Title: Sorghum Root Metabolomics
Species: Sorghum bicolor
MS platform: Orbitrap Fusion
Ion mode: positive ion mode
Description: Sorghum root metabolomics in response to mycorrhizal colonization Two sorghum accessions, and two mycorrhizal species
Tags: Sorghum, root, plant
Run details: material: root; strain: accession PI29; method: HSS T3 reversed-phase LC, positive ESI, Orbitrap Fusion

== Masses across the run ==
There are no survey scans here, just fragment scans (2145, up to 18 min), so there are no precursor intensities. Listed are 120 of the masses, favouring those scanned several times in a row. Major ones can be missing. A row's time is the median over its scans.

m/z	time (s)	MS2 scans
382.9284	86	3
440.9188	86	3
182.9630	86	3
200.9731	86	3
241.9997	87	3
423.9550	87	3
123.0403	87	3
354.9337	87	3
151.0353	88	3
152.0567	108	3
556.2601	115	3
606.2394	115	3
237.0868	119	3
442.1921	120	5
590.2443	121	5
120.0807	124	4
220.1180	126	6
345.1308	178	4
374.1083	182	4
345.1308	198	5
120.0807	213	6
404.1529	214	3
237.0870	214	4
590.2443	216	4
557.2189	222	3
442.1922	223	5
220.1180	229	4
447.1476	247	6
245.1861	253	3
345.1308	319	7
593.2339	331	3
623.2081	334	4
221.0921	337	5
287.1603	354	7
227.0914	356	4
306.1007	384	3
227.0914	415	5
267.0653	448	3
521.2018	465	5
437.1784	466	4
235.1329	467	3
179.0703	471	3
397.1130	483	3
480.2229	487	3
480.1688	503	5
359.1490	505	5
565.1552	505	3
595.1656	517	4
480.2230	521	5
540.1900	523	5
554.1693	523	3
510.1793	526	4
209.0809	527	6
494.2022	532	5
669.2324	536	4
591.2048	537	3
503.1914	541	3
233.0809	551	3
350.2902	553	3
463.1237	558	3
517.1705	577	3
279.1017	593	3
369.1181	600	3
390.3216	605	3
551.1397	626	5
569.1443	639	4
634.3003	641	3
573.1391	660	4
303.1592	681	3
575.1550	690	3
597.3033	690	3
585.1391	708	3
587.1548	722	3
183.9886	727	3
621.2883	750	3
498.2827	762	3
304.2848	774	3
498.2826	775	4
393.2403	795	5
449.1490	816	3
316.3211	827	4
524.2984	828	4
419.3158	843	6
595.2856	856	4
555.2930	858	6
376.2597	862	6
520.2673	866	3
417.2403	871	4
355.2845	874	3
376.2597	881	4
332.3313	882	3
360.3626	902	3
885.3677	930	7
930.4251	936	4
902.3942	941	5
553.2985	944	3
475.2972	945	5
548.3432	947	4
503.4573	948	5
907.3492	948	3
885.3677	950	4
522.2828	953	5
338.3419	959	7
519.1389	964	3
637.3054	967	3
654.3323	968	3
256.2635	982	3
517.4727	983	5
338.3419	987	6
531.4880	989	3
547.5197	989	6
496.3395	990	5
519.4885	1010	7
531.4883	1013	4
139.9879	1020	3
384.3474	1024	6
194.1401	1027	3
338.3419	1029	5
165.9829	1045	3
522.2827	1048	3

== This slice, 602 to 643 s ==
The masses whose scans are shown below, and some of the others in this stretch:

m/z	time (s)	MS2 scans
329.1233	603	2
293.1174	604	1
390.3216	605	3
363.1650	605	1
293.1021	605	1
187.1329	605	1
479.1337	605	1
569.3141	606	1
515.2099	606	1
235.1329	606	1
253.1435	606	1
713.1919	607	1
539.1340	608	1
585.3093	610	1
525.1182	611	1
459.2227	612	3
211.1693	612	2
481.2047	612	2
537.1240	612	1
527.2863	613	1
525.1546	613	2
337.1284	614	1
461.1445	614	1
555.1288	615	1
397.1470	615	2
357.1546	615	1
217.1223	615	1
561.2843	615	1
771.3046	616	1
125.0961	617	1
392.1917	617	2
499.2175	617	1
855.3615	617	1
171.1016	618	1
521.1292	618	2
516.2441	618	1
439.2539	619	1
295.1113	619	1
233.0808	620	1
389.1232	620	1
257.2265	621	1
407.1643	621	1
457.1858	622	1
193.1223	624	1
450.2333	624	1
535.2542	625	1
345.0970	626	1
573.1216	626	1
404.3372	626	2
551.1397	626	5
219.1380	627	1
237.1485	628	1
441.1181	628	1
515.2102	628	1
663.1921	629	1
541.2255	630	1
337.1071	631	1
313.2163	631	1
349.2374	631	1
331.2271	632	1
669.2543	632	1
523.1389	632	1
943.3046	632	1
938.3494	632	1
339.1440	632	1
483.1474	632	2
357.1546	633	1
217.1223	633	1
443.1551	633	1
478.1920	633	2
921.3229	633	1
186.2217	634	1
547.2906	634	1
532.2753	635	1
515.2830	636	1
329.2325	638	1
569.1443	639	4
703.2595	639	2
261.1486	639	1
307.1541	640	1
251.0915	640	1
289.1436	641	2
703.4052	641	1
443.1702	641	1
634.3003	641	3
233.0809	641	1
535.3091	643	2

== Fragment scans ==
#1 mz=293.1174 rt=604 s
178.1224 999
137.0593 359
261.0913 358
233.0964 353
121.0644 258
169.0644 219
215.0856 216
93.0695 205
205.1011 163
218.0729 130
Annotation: Best ion formula, uncertain: C19H17O3+.
Peak formulas, by exact mass: 93.0695: C7H9+; 121.0644: C8H9O+ (loss of C11H8O2); 137.0593: C8H9O2+ (loss of C11H8O); 169.0644: C12H9O+ (loss of C7H8O2); 205.1011: C16H13+ (loss of C3H4O3); 215.0856: C17H11+ (loss of C2H6O3); 218.0729: C16H10O+•; 233.0964: C17H13O+ (loss of C2H4O2)

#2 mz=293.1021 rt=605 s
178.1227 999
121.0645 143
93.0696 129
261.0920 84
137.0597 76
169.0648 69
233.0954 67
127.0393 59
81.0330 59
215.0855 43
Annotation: Best ion formula, uncertain: C15H17O6+. Some main peaks are unassigned, so the spectrum may be mixed.

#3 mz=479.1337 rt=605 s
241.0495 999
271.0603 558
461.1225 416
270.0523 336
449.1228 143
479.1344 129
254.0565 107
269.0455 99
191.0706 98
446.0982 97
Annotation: Ion formula C26H23O9+; adduct and structure open.
Peak formulas, by exact mass: 191.0706: C11H11O3+; 241.0495: C14H9O4+; 254.0565: C15H10O4+•; 270.0523: C15H10O5+•; 449.1228: C25H21O8+ (loss of CH2O); 461.1225: C26H21O8+ (loss of H2O); 479.1344: C26H23O9+ precursor

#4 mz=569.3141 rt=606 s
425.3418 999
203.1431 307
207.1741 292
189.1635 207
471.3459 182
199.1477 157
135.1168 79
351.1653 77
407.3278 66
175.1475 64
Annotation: C30H49O8S+; most likely C30H48O8S as [M+H]+. No structure assigned.
Peak formulas, by exact mass: 135.1168: C10H15+; 175.1475: C13H19+; 189.1635: C14H21+; 199.1477: C15H19+; 203.1431: C14H19O+; 207.1741: C14H23O+; 471.3459: C30H47O4+ (loss of H2O4S)

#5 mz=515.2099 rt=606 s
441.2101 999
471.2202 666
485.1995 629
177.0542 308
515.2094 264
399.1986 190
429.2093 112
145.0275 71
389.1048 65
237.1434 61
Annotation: Best ion formula, uncertain: C22H36NaO12+.
Peak formulas, by exact mass: 145.0275: C9H5O2+; 177.0542: C10H9O3+; 389.1048: C14H22NaO11+ (loss of C8H14O); 399.1986: C18H32NaO8+ (loss of C4H4O4); 429.2093: C19H34NaO9+ (loss of C3H2O3); 441.2101: C22H33O9+; 515.2094: C22H36NaO12+ precursor

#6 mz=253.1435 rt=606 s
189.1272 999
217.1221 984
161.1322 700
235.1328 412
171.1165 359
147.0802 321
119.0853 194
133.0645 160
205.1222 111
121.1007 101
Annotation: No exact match. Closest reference: Zaluzanin C, 15-hydroxy, C=C1C(=O)OC2C1CCC(=C)C1CC(O)C(CO)C12 ([M+H]+ 265.1434), shifted by -12.0000 (-C). So [M+H]+ of C14H20O4. The link is tentative.
Peak formulas, by exact mass: 119.0853: C9H11+ (loss of C5H10O4); 121.1007: C9H13+ (loss of C5H8O4); 147.0802: C10H11O+ (loss of C4H10O3); 161.1322: C12H17+ (loss of C2H4O4); 171.1165: C13H15+; 189.1272: C13H17O+ (loss of CH2O2 + H2O); 205.1222: C13H17O2+ (loss of CH4O2); 217.1221: C14H17O2+ (loss of 2 H2O); 235.1328: C14H19O3+ (loss of H2O)

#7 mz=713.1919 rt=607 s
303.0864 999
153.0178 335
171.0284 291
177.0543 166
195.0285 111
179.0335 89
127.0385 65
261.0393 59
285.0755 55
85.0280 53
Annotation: Ion formula C31H37O19+; adduct and structure open.

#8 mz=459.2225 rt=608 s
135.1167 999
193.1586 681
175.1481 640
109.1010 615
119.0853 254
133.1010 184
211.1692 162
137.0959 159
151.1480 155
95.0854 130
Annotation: Tentatively CC1=CC(=O)CC(C)(C)C1CCC(C)OC1OC(COC(=O)CC(=O)O)C(O)C(O)C1O or a related isomer (C22H34O10, [M+H]+). Likely class: Fatty Acyls.
Peak formulas, by exact mass: 95.0854: C7H11+; 109.1010: C8H13+; 119.0853: C9H11+; 133.1010: C10H13+; 135.1167: C10H15+; 137.0959: C9H13O+; 151.1480: C11H19+; 175.1481: C13H19+; 193.1586: C13H21O+; 211.1692: C13H23O2+

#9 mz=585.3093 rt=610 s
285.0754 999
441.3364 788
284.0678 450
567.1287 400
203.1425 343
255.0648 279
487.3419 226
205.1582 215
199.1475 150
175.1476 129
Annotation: Best ion formula, uncertain: C30H49O9S+.
Peak formulas, by exact mass: 175.1476: C13H19+; 199.1475: C15H19+; 203.1425: C14H19O+; 205.1582: C14H21O+; 255.0648: C15H11O4+; 284.0678: C16H12O5+•; 285.0754: C16H13O5+

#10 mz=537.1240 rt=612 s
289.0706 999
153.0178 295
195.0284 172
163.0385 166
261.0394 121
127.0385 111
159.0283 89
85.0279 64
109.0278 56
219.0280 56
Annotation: Tentatively O=C(O)CC(=O)OCC1OC(Oc2cc(O)c3c(c2)OC(c2ccc(O)c(O)c2)CC3=O)C(O)C(O)C1O or a related isomer (C24H24O14, [M+H]+). Likely class: Flavonoids.
Structure candidates for C24H24O14 [M+H]+, most likely first: 0.38 O=C(O)CC(=O)OCC1OC(Oc2cc(O)c3c(c2)OC(c2ccc(O)c(O)c2)CC3=O)C(O)C(O)C1O; 0.06 O=C(O)CC(=O)OCC1OC(Oc2cc(O)cc3c2C(=O)CC(c2ccc(O)c(O)c2)O3)C(O)C(O)C1O (in silico); 0.56 other
Peak formulas, by exact mass: 85.0279: C4H5O2+; 109.0278: C6H5O2+; 127.0385: C6H7O3+; 153.0178: C7H5O4+; 159.0283: C6H7O5+; 163.0385: C9H7O3+; 195.0284: C9H7O5+; 219.0280: C11H7O5+; 261.0394: C13H9O6+; 289.0706: C15H13O6+

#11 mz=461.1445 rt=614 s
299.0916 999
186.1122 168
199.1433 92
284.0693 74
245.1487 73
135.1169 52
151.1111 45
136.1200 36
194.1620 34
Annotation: C23H25O10+; most likely C23H24O10 as [M+H]+. No structure assigned.

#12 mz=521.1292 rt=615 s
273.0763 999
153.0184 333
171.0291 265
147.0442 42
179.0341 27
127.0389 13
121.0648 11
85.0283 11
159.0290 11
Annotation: Ion formula C24H25O13+; adduct and structure open.

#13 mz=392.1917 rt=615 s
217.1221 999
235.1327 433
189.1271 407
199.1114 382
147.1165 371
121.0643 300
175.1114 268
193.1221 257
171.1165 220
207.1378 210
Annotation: [M+NH4]+ of C17H26O9; probably CC(CC=CCC(C)C(CC(=O)O)OC(=O)CC(=O)O)C(O)CC(=O)O or a near isomer.
Peak formulas, by exact mass: 121.0643: C8H9O+; 147.1165: C11H15+; 171.1165: C13H15+; 175.1114: C12H15O+; 189.1271: C13H17O+; 193.1221: C12H17O2+ (loss of C5H13NO7); 199.1114: C14H15O+; 207.1378: C13H19O2+ (loss of C4H11NO7); 217.1221: C14H17O2+; 235.1327: C14H19O3+

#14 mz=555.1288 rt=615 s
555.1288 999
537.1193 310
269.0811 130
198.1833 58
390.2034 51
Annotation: Ion formula C31H23O10+; adduct and structure open. A better scan would help confirm this.

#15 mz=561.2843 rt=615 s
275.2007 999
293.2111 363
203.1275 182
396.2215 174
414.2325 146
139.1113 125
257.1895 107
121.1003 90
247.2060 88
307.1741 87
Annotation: By mass alone: 139.1113 C9H15O+, 121.1003 C9H13+. Formula: undetermined. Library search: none.

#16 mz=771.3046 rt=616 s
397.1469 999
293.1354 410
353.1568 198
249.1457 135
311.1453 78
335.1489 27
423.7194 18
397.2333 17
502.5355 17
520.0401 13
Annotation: Appears at about the same time as scan 13, and together they fit one molecule, C17H26O9, as [M+NH4]+ there and [2M+Na]+ here. The ion is then C34H52NaO18+.
Peak formulas, by exact mass: 249.1457: C13H22NaO3+; 293.1354: C14H22NaO5+; 311.1453: C14H24NaO6+; 353.1568: C16H26NaO7+; 397.1469: C19H25O9+

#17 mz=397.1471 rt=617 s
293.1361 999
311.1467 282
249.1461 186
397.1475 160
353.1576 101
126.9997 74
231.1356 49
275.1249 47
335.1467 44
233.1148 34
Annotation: Appears at about the same time as scan 13, and together they fit one molecule, C17H26O9, as [M+NH4]+ there and [M+Na]+ here. So this ion is probably C17H26NaO9+.

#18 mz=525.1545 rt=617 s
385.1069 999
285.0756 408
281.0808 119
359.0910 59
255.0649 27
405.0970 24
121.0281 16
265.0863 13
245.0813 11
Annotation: Best ion formula, uncertain: C31H25O8+.
Peak formulas, by exact mass: 281.0808: C17H13O4+; 285.0756: C16H13O5+; 359.0910: C22H15O5+ (loss of C9H10O3); 385.1069: C24H17O5+ (loss of C7H8O3)

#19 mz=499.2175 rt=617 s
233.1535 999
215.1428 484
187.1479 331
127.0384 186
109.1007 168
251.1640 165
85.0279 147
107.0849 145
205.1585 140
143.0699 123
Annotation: C24H35O11+; most likely C24H34O11 as [M+H]+. No structure assigned.
Peak formulas, by exact mass: 85.0279: C4H5O2+; 107.0849: C8H11+; 109.1007: C8H13+; 127.0384: C6H7O3+; 143.0699: C7H11O3+; 187.1479: C14H19+; 205.1585: C14H21O+; 215.1428: C15H19O+; 233.1535: C15H21O2+; 251.1640: C15H23O3+

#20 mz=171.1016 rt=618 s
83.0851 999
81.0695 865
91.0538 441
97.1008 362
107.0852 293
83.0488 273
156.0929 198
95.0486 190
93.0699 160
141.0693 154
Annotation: Ion formula C9H15O3+; adduct and structure open.
Peak formulas, by exact mass: 81.0695: C6H9+ (loss of C3H6O3); 83.0488: C5H7O+ (loss of C4H8O2); 83.0851: C6H11+ (loss of C3H4O3); 91.0538: C7H7+; 93.0699: C7H9+ (loss of C2H6O3); 95.0486: C6H7O+ (loss of C3H8O2); 97.1008: C7H13+ (loss of C2H2O3); 107.0852: C8H11+ (loss of CH2O2 + H2O)

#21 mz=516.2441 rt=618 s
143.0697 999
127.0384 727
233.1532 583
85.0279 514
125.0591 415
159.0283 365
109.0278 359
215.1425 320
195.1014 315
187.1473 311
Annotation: Comes out with scan 19, and together they fit one molecule, C24H34O11, as [M+H]+ there and [M+NH4]+ here. The ion is then C24H38NO11+.
Peak formulas, by exact mass: 85.0279: C4H5O2+; 109.0278: C6H5O2+; 125.0591: C7H9O2+; 127.0384: C6H7O3+; 143.0697: C7H11O3+; 159.0283: C6H7O5+; 187.1473: C14H19+; 195.1014: C11H15O3+; 215.1425: C15H19O+; 233.1532: C15H21O2+

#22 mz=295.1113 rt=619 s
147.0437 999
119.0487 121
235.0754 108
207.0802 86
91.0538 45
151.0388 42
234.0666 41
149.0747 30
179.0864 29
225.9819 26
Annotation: C14H19N2O3S+; most likely C14H18N2O3S as [M+H]+. No structure assigned.
Structure candidates for C14H18N2O3S [M+H]+, most likely first: 0.17 O=C(C=Cc1ccc(O)cc1)NCCC(=O)NCCS (in silico); 0.83 other
Peak formulas, by exact mass: 91.0538: C7H7+; 119.0487: C8H7O+ (loss of C6H12N2O2S); 147.0437: C9H7O2+ (loss of C5H12N2OS); 151.0388: C8H7O3+ (loss of C6H12N2S)

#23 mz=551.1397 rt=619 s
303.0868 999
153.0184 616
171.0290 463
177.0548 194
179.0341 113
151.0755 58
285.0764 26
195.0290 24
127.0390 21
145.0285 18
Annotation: C25H27O14+; most likely C25H26O14 as [M+H]+. No structure assigned. Likely class: Flavonoids.
Structure candidates for C25H26O14 [M+H]+, most likely first: 0.19 COc1ccc(C2CC(=O)c3c(O)cc(OC4OC(COC(=O)CC(=O)O)C(O)C(O)C4O)cc3O2)cc1O (in silico); 0.81 other
Peak formulas, by exact mass: 151.0755: C9H11O2+; 153.0184: C7H5O4+; 171.0290: C7H7O5+; 177.0548: C10H9O3+; 179.0341: C9H7O4+

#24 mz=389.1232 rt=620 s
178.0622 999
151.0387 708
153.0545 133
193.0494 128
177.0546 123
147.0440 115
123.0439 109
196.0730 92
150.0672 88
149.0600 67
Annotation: C20H21O8+; most likely C20H20O8 as [M+H]+. No structure assigned.
Structure candidates for C20H20O8 [M+H]+, most likely first: 0.14 COc1cc(C2Oc3cc(C=CC=O)cc(OC)c3OC2CO)cc(O)c1O; 0.86 other
Peak formulas, by exact mass: 123.0439: C7H7O2+; 147.0440: C9H7O2+; 149.0600: C9H9O2+; 151.0387: C8H7O3+; 153.0545: C8H9O3+; 177.0546: C10H9O3+; 178.0622: C10H10O3+•; 193.0494: C10H9O4+ (loss of C10H12O4)

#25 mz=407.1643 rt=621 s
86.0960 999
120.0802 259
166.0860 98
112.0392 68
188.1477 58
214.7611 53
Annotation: By mass alone: 166.0860 C9H12NO2+, 120.0802 C8H10N+, 112.0392 C5H6NO2+, 86.0960 C5H12N+. Commonly read as 120.0802 (phenylalanine immonium), 86.0960 (leucine or isoleucine immonium), though other structures fit. Ranked ion formulas (unconfirmed): C20H27N2O5S+, score 0.17. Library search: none.

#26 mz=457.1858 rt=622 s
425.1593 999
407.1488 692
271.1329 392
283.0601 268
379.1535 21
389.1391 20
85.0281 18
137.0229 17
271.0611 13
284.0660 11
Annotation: Ion formula C25H29O8+; adduct and structure open.
Peak formulas, by exact mass: 271.1329: C17H19O3+ (loss of C8H10O5); 283.0601: C16H11O5+ (loss of C9H18O3); 407.1488: C24H23O6+; 425.1593: C24H25O7+ (loss of CH4O)

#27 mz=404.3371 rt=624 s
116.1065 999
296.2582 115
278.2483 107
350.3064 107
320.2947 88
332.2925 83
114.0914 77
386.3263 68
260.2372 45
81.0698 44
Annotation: C22H46NO5+; most likely C22H45NO5 as [M+H]+. No structure assigned.
Peak formulas, by exact mass: 81.0698: C6H9+; 114.0914: C6H12NO+; 116.1065: C6H14NO+; 320.2947: C21H38NO+; 386.3263: C22H44NO4+ (loss of H2O)

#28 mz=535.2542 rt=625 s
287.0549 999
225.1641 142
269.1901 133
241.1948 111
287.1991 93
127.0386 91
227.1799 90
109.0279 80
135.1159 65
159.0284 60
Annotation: Best ion formula, uncertain: C28H39O10+.
Peak formulas, by exact mass: 109.0279: C6H5O2+; 127.0386: C6H7O3+; 135.1159: C10H15+; 159.0284: C6H7O5+; 241.1948: C18H25+; 269.1901: C19H25O+; 287.0549: C15H11O6+; 287.1991: C19H27O2+

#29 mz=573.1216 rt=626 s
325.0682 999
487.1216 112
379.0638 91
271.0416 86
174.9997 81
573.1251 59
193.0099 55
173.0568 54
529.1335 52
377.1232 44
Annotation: Comes out with scan 23, and the two masses fit one molecule, C25H26O14, as [M+H]+ there and [M+Na]+ here. So this ion is probably C25H26NaO14+.
Peak formulas, by exact mass: 173.0568: C9H10NaO2+; 174.9997: C7H4NaO4+; 193.0099: C7H6NaO5+; 271.0416: C9H12NaO8+; 325.0682: C16H14NaO6+; 379.0638: C17H15O10+ (loss of C8H11NaO4); 487.1216: C24H23O11+ (loss of CH3NaO3); 573.1251: C25H26NaO14+ precursor

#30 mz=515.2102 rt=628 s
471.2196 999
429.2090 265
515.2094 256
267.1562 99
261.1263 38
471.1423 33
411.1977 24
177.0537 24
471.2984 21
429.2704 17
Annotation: C22H36NaO12+; most likely C22H36O12 as [M+Na]+. No structure assigned.
Peak formulas, by exact mass: 267.1562: C13H24NaO4+; 429.2090: C19H34NaO9+ (loss of C3H2O3); 471.2196: C21H36NaO10+ (loss of CO2); 515.2094: C22H36NaO12+ precursor

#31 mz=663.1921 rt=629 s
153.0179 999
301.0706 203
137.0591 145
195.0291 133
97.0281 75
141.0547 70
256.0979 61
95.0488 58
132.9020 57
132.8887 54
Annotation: Best ion formula, uncertain: C31H35O16+.
Peak formulas, by exact mass: 95.0488: C6H7O+; 97.0281: C5H5O2+; 137.0591: C8H9O2+; 141.0547: C7H9O3+; 153.0179: C7H5O4+; 195.0291: C9H7O5+; 301.0706: C16H13O6+

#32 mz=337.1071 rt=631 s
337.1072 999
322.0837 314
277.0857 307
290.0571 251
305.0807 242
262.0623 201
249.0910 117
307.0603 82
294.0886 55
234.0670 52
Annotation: Ion formula C20H17O5+; adduct and structure open.
Structure candidates for C20H18O6 [M+H-H2O]+, most likely first: 0.28 3-Hydroxyterphenyllin, COc1cc(-c2ccc(O)cc2)c(OC)c(O)c1-c1ccc(O)c(O)c1; 0.72 other
Peak formulas, by exact mass: 234.0670: C16H10O2+•; 249.0910: C17H13O2+ (loss of C3H4O3); 262.0623: C17H10O3+•; 277.0857: C18H13O3+ (loss of C2H4O2); 290.0571: C18H10O4+•; 294.0886: C18H14O4+•; 305.0807: C19H13O4+ (loss of CH4O); 337.1072: C20H17O5+ precursor

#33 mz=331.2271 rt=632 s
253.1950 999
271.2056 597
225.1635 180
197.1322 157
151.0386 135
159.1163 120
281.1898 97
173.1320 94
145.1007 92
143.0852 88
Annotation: Ion formula C21H31O3+; adduct and structure open.
Peak formulas, by exact mass: 143.0852: C11H11+ (loss of C10H20O3); 145.1007: C11H13+ (loss of C10H18O3); 151.0386: C8H7O3+ (loss of C13H24); 159.1163: C12H15+ (loss of C9H16O3); 173.1320: C13H17+ (loss of C8H14O3); 197.1322: C15H17+ (loss of C6H14O3); 225.1635: C17H21+ (loss of C4H10O3); 253.1950: C19H25+ (loss of C2H6O3); 271.2056: C19H27O+ (loss of C2H4O2); 281.1898: C20H25O+

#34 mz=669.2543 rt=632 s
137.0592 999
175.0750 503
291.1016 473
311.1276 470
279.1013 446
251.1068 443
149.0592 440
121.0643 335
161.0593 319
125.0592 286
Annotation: Best ion formula, uncertain: C35H41O13+.
Peak formulas, by exact mass: 121.0643: C8H9O+; 125.0592: C7H9O2+; 137.0592: C8H9O2+; 149.0592: C9H9O2+; 161.0593: C10H9O2+; 175.0750: C11H11O2+; 251.1068: C17H15O2+; 279.1013: C18H15O3+; 291.1016: C19H15O3+; 311.1276: C19H19O4+

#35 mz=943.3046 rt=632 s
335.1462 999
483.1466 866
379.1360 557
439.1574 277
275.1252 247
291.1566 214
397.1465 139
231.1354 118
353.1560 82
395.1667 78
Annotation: Best ion formula, uncertain: C40H56NaO24+.
Peak formulas, by exact mass: 231.1354: C13H20NaO2+; 275.1252: C14H20NaO4+; 291.1566: C15H24NaO4+; 335.1462: C16H24NaO6+; 353.1560: C16H26NaO7+; 379.1360: C17H24NaO8+; 395.1667: C18H28NaO8+; 397.1465: C17H26NaO9+; 483.1466: C20H28NaO12+

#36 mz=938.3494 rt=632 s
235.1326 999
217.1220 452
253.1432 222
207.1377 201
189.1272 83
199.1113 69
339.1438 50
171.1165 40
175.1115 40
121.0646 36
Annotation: Best ion formula, uncertain: C40H60NO24+. This ion alone may not settle the call.
Peak formulas, by exact mass: 171.1165: C13H15+; 189.1272: C13H17O+; 199.1113: C14H15O+; 207.1377: C13H19O2+; 217.1220: C14H17O2+; 235.1326: C14H19O3+; 253.1432: C14H21O4+; 339.1438: C17H23O7+

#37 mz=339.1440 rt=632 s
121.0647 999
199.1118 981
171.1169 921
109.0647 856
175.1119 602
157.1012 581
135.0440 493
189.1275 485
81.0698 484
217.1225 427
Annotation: C17H23O7+; most likely C17H22O7 as [M+H]+. No structure assigned.
Peak formulas, by exact mass: 81.0698: C6H9+; 109.0647: C7H9O+; 121.0647: C8H9O+; 135.0440: C8H7O2+; 157.1012: C12H13+ (loss of C5H10O7); 171.1169: C13H15+ (loss of C4H8O7); 175.1119: C12H15O+ (loss of C5H8O6); 189.1275: C13H17O+ (loss of C4H6O6); 199.1118: C14H15O+ (loss of C3H8O6); 217.1225: C14H17O2+ (loss of C3H6O5)

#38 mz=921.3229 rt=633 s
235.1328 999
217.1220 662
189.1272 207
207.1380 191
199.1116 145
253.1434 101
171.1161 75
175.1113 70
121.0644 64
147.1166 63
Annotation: Best ion formula, uncertain: C40H57O24+. This ion alone may not settle the call.
Peak formulas, by exact mass: 121.0644: C8H9O+; 147.1166: C11H15+; 171.1161: C13H15+; 175.1113: C12H15O+; 189.1272: C13H17O+; 199.1116: C14H15O+; 207.1380: C13H19O2+; 217.1220: C14H17O2+; 235.1328: C14H19O3+; 253.1434: C14H21O4+

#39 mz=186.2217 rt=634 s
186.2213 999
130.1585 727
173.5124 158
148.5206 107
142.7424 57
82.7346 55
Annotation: Ion formula C12H28N+; adduct and structure open. A better scan would help confirm this.
Peak formulas, by exact mass: 130.1585: C8H20N+ (loss of C4H8); 186.2213: C12H28N+ precursor

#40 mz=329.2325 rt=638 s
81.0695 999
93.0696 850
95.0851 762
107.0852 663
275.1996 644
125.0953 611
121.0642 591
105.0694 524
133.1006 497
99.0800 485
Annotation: Ion formula C18H33O5+; adduct and structure open.
Peak formulas, by exact mass: 81.0695: C6H9+; 93.0696: C7H9+; 95.0851: C7H11+; 99.0800: C6H11O+; 105.0694: C8H9+; 107.0852: C8H11+; 121.0642: C8H9O+; 125.0953: C8H13O+; 133.1006: C10H13+; 275.1996: C18H27O2+ (loss of 3 H2O)

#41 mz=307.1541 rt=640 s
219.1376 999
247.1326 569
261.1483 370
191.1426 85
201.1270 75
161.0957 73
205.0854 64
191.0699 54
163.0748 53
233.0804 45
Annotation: C17H23O5+; most likely C17H22O5 as [M+H]+. No structure assigned.
Peak formulas, by exact mass: 161.0957: C11H13O+ (loss of C6H10O4); 163.0748: C10H11O2+ (loss of C7H12O3); 191.0699: C11H11O3+ (loss of C6H12O2); 191.1426: C13H19O+ (loss of C4H4O4); 201.1270: C14H17O+ (loss of C3H6O4); 205.0854: C12H13O3+ (loss of C5H10O2); 219.1376: C14H19O2+ (loss of C3H4O3); 233.0804: C13H13O4+ (loss of C4H10O); 247.1326: C15H19O3+ (loss of C2H4O2); 261.1483: C16H21O3+ (loss of CH2O2)

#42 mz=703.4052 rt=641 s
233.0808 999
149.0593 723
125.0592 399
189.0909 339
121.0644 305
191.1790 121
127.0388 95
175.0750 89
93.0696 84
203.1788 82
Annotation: By mass alone: 127.0388 C6H7O3+, 125.0592 C7H9O2+, 121.0644 C8H9O+, 93.0696 C7H9+. Formula: undetermined. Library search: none.

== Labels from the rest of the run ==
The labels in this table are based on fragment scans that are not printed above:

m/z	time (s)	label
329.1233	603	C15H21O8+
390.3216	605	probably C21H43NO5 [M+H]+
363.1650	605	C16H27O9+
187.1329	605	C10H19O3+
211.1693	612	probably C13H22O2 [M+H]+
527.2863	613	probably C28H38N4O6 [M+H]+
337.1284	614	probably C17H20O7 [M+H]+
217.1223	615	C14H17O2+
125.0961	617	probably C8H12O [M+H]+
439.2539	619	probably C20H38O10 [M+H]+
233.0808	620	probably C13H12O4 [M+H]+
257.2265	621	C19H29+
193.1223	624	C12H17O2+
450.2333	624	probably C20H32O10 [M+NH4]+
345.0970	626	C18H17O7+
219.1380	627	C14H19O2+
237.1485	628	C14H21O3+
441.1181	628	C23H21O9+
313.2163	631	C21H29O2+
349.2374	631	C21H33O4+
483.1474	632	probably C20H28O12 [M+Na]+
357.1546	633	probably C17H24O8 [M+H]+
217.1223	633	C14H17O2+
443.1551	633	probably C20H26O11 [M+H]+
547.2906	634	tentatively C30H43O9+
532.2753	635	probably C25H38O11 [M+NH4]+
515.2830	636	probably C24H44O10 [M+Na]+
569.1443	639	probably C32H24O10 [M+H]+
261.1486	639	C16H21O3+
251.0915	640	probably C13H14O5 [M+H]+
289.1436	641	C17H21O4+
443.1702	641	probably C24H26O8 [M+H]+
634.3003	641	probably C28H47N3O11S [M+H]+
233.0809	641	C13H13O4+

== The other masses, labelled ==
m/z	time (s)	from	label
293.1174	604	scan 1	tentatively C19H17O3+
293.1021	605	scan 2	tentatively C15H17O6+ (the spectrum may be mixed)
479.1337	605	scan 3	C26H23O9+
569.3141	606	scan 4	probably C30H48O8S [M+H]+
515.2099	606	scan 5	tentatively C22H36NaO12+
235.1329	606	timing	probably [M+H-H2O]+ of the molecule that gives 253.1435 (C14H20O4)
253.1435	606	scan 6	probably C14H20O4 [M+H]+
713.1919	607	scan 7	probably C31H37O19+
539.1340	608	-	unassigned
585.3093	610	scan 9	tentatively C30H49O9S+
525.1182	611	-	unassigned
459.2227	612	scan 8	tentatively CC1=CC(=O)CC(C)(C)C1CCC(C)OC1OC(COC(=O)CC(=O)O)C(O)C(O)C1O or an isomer, C22H34O10 [M+H]+
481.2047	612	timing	probably [M+Na]+ of the molecule that gives 459.2227 (C22H34O10)
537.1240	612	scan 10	tentatively O=C(O)CC(=O)OCC1OC(Oc2cc(O)c3c(c2)OC(c2ccc(O)c(O)c2)CC3=O)C(O)C(O)C1O or an isomer, C24H24O14 [M+H]+
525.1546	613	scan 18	tentatively C31H25O8+
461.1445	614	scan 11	probably C23H24O10 [M+H]+
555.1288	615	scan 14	probably C31H23O10+
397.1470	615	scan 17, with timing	probably [M+Na]+ of the molecule that gives 392.1917 (C17H26O9)
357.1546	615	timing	probably [M+H-H2O]+ of the molecule that gives 392.1917 (C17H26O9)
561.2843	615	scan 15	unassigned
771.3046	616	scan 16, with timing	probably [2M+Na]+ of the molecule that gives 392.1917 (C17H26O9)
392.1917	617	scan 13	likely CC(CC=CCC(C)C(CC(=O)O)OC(=O)CC(=O)O)C(O)CC(=O)O or an isomer, C17H26O9 [M+NH4]+
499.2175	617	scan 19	probably C24H34O11 [M+H]+
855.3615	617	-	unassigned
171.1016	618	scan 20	C9H15O3+
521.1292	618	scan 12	probably C24H25O13+
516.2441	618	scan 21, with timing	probably [M+NH4]+ of the molecule that gives 499.2175 (C24H34O11)
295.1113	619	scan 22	probably C14H18N2O3S [M+H]+
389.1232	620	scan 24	probably C20H20O8 [M+H]+
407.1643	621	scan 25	unassigned
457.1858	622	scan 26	C25H29O8+
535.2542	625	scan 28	tentatively C28H39O10+
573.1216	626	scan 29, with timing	probably [M+Na]+ of the molecule that gives 551.1397 (C25H26O14)
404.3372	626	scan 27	probably C22H45NO5 [M+H]+
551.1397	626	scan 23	probably C25H26O14 [M+H]+
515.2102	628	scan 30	probably C22H36O12 [M+Na]+
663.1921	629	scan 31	tentatively C31H35O16+
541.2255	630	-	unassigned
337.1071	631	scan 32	C20H17O5+
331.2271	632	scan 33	C21H31O3+
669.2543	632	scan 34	tentatively C35H41O13+
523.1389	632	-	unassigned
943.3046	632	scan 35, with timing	probably [2M+Na]+ of the molecule that gives 483.1474 (C20H28O12)
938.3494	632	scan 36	tentatively C40H60NO24+
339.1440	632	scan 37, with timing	probably [M+H-H2O]+ of the molecule that gives 357.1546 (C17H24O8)
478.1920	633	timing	probably [M+NH4]+ of the molecule that gives 483.1474 (C20H28O12)
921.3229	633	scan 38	tentatively C40H57O24+
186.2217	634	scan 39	probably C12H28N+
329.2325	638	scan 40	C18H33O5+
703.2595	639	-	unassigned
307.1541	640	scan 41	probably C17H22O5 [M+H]+
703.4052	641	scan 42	unassigned
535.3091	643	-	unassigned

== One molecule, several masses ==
- At 606 s, 2 masses probably come from one molecule, C14H20O4: 253.1435 [M+H]+ and 235.1329 [M+H-H2O]+.
- At 612 s, 2 masses probably come from one molecule, tentatively CC1=CC(=O)CC(C)(C)C1CCC(C)OC1OC(COC(=O)CC(=O)O)C(O)C(O)C1O or an isomer (C22H34O10): 459.2227 [M+H]+ and 481.2047 [M+Na]+.
- At 617 s, 4 masses probably come from one molecule, likely CC(CC=CCC(C)C(CC(=O)O)OC(=O)CC(=O)O)C(O)CC(=O)O or an isomer (C17H26O9): 392.1917 [M+NH4]+, 397.1470 [M+Na]+, 357.1546 [M+H-H2O]+ and 771.3046 [2M+Na]+.
- At 617 s, 2 masses probably come from one molecule, C24H34O11: 499.2175 [M+H]+ and 516.2441 [M+NH4]+.
- At 626 s, 2 masses probably come from one molecule, C25H26O14: 551.1397 [M+H]+ and 573.1216 [M+Na]+.
- At 632 s, 3 masses probably come from one molecule, C20H28O12: 483.1474 [M+Na]+, 478.1920 [M+NH4]+ and 943.3046 [2M+Na]+.
- At 633 s, 2 masses probably come from one molecule, C17H24O8: 357.1546 [M+H]+ and 339.1440 [M+H-H2O]+.